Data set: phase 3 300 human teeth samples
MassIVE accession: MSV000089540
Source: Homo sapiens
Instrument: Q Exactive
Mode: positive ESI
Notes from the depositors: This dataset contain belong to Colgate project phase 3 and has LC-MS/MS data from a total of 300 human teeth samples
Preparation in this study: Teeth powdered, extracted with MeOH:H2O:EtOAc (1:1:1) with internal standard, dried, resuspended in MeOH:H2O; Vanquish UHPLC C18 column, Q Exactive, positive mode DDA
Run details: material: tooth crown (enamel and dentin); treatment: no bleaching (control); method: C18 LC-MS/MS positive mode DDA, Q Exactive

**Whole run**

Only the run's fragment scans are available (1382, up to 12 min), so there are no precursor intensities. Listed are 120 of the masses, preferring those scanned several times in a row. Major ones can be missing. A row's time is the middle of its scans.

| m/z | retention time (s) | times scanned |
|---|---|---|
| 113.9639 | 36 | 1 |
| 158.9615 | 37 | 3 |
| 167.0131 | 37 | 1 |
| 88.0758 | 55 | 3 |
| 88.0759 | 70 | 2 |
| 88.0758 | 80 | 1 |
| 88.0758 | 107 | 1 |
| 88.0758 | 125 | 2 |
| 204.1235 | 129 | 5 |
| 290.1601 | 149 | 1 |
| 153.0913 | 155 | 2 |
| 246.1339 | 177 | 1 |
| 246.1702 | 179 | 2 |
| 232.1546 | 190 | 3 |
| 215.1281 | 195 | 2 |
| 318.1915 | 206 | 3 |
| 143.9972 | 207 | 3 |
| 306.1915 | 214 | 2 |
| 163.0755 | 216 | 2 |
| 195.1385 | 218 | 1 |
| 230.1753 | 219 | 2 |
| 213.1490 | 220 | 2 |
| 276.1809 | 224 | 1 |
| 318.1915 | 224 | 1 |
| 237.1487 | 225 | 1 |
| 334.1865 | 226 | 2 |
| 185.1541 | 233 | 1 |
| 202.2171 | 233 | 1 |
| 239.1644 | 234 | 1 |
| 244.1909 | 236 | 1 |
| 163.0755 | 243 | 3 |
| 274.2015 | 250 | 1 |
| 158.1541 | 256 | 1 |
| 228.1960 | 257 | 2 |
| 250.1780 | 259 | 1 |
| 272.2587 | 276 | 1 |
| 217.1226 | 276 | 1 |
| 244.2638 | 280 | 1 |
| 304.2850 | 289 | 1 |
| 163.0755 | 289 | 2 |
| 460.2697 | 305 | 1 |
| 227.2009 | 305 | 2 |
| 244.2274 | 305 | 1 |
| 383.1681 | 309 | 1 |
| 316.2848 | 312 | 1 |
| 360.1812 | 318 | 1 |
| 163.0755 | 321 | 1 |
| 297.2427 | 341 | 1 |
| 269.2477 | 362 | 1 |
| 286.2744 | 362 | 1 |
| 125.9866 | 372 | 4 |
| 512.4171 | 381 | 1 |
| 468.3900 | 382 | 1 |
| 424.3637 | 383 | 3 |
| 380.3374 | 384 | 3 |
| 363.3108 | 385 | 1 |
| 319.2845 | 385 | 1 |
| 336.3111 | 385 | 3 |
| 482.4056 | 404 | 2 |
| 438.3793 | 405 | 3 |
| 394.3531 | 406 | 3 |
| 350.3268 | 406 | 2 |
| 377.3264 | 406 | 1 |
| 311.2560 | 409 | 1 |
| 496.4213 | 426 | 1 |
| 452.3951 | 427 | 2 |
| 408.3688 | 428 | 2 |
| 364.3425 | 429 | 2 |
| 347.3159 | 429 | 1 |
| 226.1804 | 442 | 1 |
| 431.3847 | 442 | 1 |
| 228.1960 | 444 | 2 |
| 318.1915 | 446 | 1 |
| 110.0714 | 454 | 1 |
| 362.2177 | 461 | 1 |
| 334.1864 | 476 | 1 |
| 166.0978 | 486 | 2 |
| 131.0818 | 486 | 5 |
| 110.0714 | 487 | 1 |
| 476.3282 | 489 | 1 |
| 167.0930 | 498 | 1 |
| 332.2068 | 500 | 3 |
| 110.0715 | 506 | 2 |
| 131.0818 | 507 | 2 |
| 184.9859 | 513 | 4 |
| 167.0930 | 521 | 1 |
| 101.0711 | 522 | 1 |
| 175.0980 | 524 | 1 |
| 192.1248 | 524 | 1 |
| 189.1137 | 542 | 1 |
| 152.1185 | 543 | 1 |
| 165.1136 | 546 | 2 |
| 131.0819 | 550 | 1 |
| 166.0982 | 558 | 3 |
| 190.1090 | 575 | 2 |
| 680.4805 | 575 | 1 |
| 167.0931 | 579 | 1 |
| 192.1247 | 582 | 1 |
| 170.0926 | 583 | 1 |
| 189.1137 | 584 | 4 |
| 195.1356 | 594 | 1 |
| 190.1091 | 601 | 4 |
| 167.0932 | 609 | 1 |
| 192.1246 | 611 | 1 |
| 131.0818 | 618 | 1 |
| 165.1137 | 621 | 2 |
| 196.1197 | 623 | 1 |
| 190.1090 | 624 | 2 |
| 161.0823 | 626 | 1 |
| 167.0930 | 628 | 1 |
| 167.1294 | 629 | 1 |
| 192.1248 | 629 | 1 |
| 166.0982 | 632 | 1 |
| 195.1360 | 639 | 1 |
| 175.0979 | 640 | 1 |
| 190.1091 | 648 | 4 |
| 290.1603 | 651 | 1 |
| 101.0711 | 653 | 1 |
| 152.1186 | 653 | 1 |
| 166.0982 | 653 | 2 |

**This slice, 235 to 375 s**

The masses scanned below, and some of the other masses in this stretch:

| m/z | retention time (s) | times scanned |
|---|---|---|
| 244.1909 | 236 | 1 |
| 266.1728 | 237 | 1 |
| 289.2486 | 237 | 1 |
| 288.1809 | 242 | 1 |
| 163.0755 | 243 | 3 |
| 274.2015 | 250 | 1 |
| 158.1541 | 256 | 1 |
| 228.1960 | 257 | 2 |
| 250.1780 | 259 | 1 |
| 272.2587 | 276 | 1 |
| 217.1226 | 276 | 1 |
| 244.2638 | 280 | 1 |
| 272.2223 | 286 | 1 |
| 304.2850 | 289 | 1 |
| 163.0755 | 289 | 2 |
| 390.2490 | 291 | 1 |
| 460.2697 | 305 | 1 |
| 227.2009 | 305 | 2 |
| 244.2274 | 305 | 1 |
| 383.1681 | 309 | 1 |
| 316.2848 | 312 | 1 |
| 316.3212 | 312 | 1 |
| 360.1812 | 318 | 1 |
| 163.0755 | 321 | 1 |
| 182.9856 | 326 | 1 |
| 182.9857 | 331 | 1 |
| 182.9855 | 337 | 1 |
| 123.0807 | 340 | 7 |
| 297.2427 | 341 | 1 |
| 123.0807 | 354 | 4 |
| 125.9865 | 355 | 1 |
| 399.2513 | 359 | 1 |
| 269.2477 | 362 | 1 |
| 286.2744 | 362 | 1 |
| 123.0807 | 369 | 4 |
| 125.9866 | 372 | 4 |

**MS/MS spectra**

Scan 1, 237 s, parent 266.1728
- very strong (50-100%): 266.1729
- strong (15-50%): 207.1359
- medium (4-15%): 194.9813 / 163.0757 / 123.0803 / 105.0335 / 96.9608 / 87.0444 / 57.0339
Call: Ion C13H25NNaO3+, likely [M+Na]+ of C13H25NO3; structure open. Likely class: Fatty Acyls. This ion alone may not settle the call.
Annotated peaks: 57.0339 C3H5O+; 87.0444 C4H7O2+; 105.0335 C7H5O+; 123.0803 C8H11O+; 207.1359 C11H20NaO2+; 266.1729 C13H25NNaO3+ (precursor)

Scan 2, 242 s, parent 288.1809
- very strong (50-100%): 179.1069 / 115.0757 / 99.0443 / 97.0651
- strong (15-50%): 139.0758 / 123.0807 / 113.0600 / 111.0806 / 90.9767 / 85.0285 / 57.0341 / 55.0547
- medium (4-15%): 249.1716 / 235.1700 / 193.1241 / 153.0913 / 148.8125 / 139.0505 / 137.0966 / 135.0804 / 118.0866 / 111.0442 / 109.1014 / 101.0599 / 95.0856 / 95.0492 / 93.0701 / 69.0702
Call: Ion C14H26NO5+, likely [M+NH4]+ of C14H22O5; structure open.
Annotated peaks: 55.0547 C4H7+; 57.0341 C3H5O+; 69.0702 C5H9+; 85.0285 C4H5O2+; 93.0701 C7H9+; 95.0492 C6H7O+; 95.0856 C7H11+; 97.0651 C6H9O+; 99.0443 C5H7O2+; 101.0599 C5H9O2+; 109.1014 C8H13+; 111.0442 C6H7O2+; 111.0806 C7H11O+; 113.0600 C6H9O2+; 115.0757 C6H11O2+; 123.0807 C8H11O+; 135.0804 C9H11O+; 137.0966 C9H13O+; 139.0758 C8H11O2+; 153.0913 C9H13O2+; 179.1069 C11H15O2+

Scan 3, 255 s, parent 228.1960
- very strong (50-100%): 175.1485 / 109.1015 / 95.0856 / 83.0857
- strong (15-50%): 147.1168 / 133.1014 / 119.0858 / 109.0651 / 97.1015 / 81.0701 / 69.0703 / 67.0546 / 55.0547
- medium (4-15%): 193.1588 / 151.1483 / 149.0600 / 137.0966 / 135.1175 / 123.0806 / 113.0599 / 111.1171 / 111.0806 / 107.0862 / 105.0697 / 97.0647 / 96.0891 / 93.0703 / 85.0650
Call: The ion is C13H26NO2+. Likely class: Fatty Acyls.
Annotated peaks: 55.0547 C4H7+; 67.0546 C5H7+; 69.0703 C5H9+; 81.0701 C6H9+; 83.0857 C6H11+; 85.0650 C5H9O+; 93.0703 C7H9+; 95.0856 C7H11+; 97.0647 C6H9O+; 97.1015 C7H13+; 105.0697 C8H9+; 107.0862 C8H11+; 109.0651 C7H9O+; 109.1015 C8H13+; 111.0806 C7H11O+; 111.1171 C8H15+; 113.0599 C6H9O2+; 119.0858 C9H11+; 123.0806 C8H11O+; 133.1014 C10H13+; 135.1175 C10H15+; 147.1168 C11H15+; 151.1483 C11H19+; 175.1485 C13H19+; 193.1588 C13H21O+

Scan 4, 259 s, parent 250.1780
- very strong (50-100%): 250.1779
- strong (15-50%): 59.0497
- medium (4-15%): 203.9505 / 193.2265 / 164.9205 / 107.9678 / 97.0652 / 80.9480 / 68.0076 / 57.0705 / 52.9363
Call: [M+Na]+ of C13H25NO2; a weak lead is 13-aminotridec-8-enoic acid, NCCCCC=CCCCCCCC(=O)O or something close to it. Likely class: Fatty Acyls. This ion alone may not settle the call.
Annotated peaks: 57.0705 C4H9+; 59.0497 C3H7O+; 97.0652 C6H9O+; 250.1779 C13H25NNaO2+ (precursor)

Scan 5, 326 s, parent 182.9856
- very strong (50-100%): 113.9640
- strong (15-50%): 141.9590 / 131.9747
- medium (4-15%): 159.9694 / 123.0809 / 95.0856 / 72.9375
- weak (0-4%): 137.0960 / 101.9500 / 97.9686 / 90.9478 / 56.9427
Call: Likely inorganic or metal-containing ion.

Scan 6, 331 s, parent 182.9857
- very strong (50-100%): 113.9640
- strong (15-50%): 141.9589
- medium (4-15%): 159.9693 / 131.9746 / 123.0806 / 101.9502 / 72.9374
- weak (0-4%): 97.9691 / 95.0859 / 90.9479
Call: Likely inorganic or metal-containing ion.

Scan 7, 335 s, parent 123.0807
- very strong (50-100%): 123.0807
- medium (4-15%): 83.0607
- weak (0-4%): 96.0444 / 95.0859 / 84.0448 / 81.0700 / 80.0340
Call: Best ion formula, uncertain: C8H11O+.

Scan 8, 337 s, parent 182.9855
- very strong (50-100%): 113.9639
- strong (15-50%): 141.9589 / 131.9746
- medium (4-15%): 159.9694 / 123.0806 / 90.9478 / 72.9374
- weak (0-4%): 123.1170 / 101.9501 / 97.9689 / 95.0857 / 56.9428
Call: Likely inorganic or metal-containing ion.

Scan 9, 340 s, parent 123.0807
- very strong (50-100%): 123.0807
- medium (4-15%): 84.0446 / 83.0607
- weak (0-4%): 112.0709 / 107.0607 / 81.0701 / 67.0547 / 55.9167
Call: Best ion formula, uncertain: C8H11O+.

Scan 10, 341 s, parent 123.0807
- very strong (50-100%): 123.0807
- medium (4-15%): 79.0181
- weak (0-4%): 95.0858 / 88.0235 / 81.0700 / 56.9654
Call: Ion C8H11O+, likely [M+H]+ of C8H10O; structure open.
Annotated peaks: 79.0181 C5H3O+; 81.0700 C6H9+; 95.0858 C7H11+; 123.0807 C8H11O+ (precursor)
Possible structures for C8H10O [M+H]+ (probability): 5-methylcyclohexa-1,3-diene-1-carbaldehyde, CC1C=CC=C(C=O)C1, p=0.09; 4-Methylbenzyl alcohol, Cc1ccc(CO)cc1, p=0.04; 3-methylbenzyl alcohol, Cc1cccc(CO)c1, p=0.04; other, p=0.83

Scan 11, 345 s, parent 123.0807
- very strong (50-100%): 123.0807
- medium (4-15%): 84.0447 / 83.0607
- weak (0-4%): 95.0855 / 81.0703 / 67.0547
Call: The ion is C8H11O+.

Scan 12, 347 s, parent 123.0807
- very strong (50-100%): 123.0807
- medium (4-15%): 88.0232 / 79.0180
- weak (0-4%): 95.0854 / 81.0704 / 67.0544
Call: Ion C8H11O+, likely [M+H]+ of C8H10O; structure open.
Annotated peaks: 67.0544 C5H7+; 79.0180 C5H3O+; 81.0704 C6H9+; 95.0854 C7H11+; 123.0807 C8H11O+ (precursor)
Possible structures for C8H10O [M+H]+ (probability): 2-Phenylethanol, OCCc1ccccc1, p=0.37; 4-Methylbenzyl alcohol, Cc1ccc(CO)cc1, p=0.05; other, p=0.58

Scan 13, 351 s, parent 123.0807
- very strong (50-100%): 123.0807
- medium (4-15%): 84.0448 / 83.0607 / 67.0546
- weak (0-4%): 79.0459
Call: Ion C8H11O+, likely [M+H]+ of C8H10O; structure open.

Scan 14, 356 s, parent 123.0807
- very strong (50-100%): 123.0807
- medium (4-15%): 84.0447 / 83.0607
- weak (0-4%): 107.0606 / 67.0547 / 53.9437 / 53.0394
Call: The ion is C8H11O+. A better scan would help confirm this.

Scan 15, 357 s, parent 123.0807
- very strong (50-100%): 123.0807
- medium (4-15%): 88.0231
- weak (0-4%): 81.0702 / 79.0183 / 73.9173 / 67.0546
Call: Ion C8H11O+, likely [M+H]+ of C8H10O; structure open.
Annotated peaks: 67.0546 C5H7+; 79.0183 C5H3O+; 81.0702 C6H9+; 123.0807 C8H11O+ (precursor)
Possible structures for C8H10O [M+H]+ (probability): 4-Methylbenzyl alcohol, Cc1ccc(CO)cc1, p=0.34; 2-Phenylethanol, OCCc1ccccc1, p=0.04; 3-methylbenzyl alcohol, Cc1cccc(CO)c1, p=0.04; other, p=0.58

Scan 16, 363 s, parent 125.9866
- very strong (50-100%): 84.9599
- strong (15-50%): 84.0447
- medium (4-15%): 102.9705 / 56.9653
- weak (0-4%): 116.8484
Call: Reads as calcium adduct ion (CaC3H4NO2+).

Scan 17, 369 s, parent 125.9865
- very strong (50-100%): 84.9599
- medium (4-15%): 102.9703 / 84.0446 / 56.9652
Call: Reads as calcium adduct ion (CaC3H4NO2+).

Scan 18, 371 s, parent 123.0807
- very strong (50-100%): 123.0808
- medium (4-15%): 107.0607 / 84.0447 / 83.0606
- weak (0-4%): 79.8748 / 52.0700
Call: Ion C8H11O+, likely [M+H]+ of C8H10O; structure open.

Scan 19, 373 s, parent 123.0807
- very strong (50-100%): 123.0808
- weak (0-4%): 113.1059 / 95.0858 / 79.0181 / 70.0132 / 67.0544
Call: Ion C8H11O+, likely [M+H]+ of C8H10O; structure open.
Annotated peaks: 67.0544 C5H7+; 79.0181 C5H3O+; 95.0858 C7H11+; 123.0808 C8H11O+ (precursor)
Possible structures for C8H10O [M+H]+ (probability): 4-Methylbenzyl alcohol, Cc1ccc(CO)cc1, p=0.33; 2-Phenylethanol, OCCc1ccccc1, p=0.05; 3-methylcyclohexa-1,5-diene-1-carbaldehyde, CC1C=C(C=O)C=CC1, p=0.03; 3-methylbenzyl alcohol, Cc1cccc(CO)c1, p=0.03; other, p=0.56

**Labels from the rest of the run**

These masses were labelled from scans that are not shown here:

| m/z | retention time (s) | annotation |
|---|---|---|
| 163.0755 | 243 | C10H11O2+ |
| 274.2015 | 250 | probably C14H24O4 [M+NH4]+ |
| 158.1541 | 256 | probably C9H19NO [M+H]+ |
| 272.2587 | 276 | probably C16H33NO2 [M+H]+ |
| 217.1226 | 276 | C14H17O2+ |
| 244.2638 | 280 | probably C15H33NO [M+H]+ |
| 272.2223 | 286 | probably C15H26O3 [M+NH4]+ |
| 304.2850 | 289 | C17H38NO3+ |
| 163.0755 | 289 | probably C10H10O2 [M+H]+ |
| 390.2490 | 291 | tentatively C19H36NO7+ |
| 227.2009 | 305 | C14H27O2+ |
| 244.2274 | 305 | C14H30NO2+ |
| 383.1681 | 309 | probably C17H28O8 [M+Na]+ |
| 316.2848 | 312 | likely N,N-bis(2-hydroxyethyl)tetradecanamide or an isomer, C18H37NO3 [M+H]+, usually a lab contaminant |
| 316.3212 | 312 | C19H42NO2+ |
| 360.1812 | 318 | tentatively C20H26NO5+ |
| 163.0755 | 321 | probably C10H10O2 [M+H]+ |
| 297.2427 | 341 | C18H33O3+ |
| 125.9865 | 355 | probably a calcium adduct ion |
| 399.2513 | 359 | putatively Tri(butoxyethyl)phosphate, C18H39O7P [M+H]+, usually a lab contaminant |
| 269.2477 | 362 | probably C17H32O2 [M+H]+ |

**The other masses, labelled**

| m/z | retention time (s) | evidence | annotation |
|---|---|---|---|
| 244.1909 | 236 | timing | probably [M+H]+ of the molecule that gives 266.1728 (C13H25NO3) |
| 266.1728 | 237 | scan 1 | probably C13H25NO3 [M+Na]+ |
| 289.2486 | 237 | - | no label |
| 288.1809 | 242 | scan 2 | probably C14H22O5 [M+NH4]+ |
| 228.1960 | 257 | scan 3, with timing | probably [M+H]+ of the molecule that gives 250.1780 (tentatively 13-aminotridec-8-enoic acid or an isomer) |
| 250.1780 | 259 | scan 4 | tentatively 13-aminotridec-8-enoic acid or an isomer, C13H25NO2 [M+Na]+ |
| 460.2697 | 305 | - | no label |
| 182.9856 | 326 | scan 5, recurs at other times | probably an inorganic or metal-containing ion (perhaps background, or a peak's tail) |
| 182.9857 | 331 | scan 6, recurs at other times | probably an inorganic or metal-containing ion (perhaps background, or a peak's tail) |
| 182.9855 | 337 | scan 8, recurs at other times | probably an inorganic or metal-containing ion (perhaps background, or a peak's tail) |
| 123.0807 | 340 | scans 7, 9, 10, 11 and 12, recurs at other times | probably C8H10O [M+H]+ (perhaps background, or a peak's tail) |
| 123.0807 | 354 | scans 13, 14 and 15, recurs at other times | probably C8H10O [M+H]+ (perhaps background, or a peak's tail) |
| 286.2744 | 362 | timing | probably [M+NH4]+ of the molecule that gives 269.2477 (C17H32O2) |
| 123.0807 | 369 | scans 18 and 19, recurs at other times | probably C8H10O [M+H]+ (perhaps background, or a peak's tail) |
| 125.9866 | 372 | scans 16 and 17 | probably a calcium adduct ion |

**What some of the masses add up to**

- At 237 s, 2 masses probably come from one molecule, C13H25NO3: 266.1728 [M+Na]+ and 244.1909 [M+H]+.
- At 259 s, 2 masses probably come from one molecule, tentatively 13-aminotridec-8-enoic acid or an isomer (C13H25NO2): 250.1780 [M+Na]+ and 228.1960 [M+H]+.
- At 362 s, 2 masses probably come from one molecule, C17H32O2: 269.2477 [M+H]+ and 286.2744 [M+NH4]+.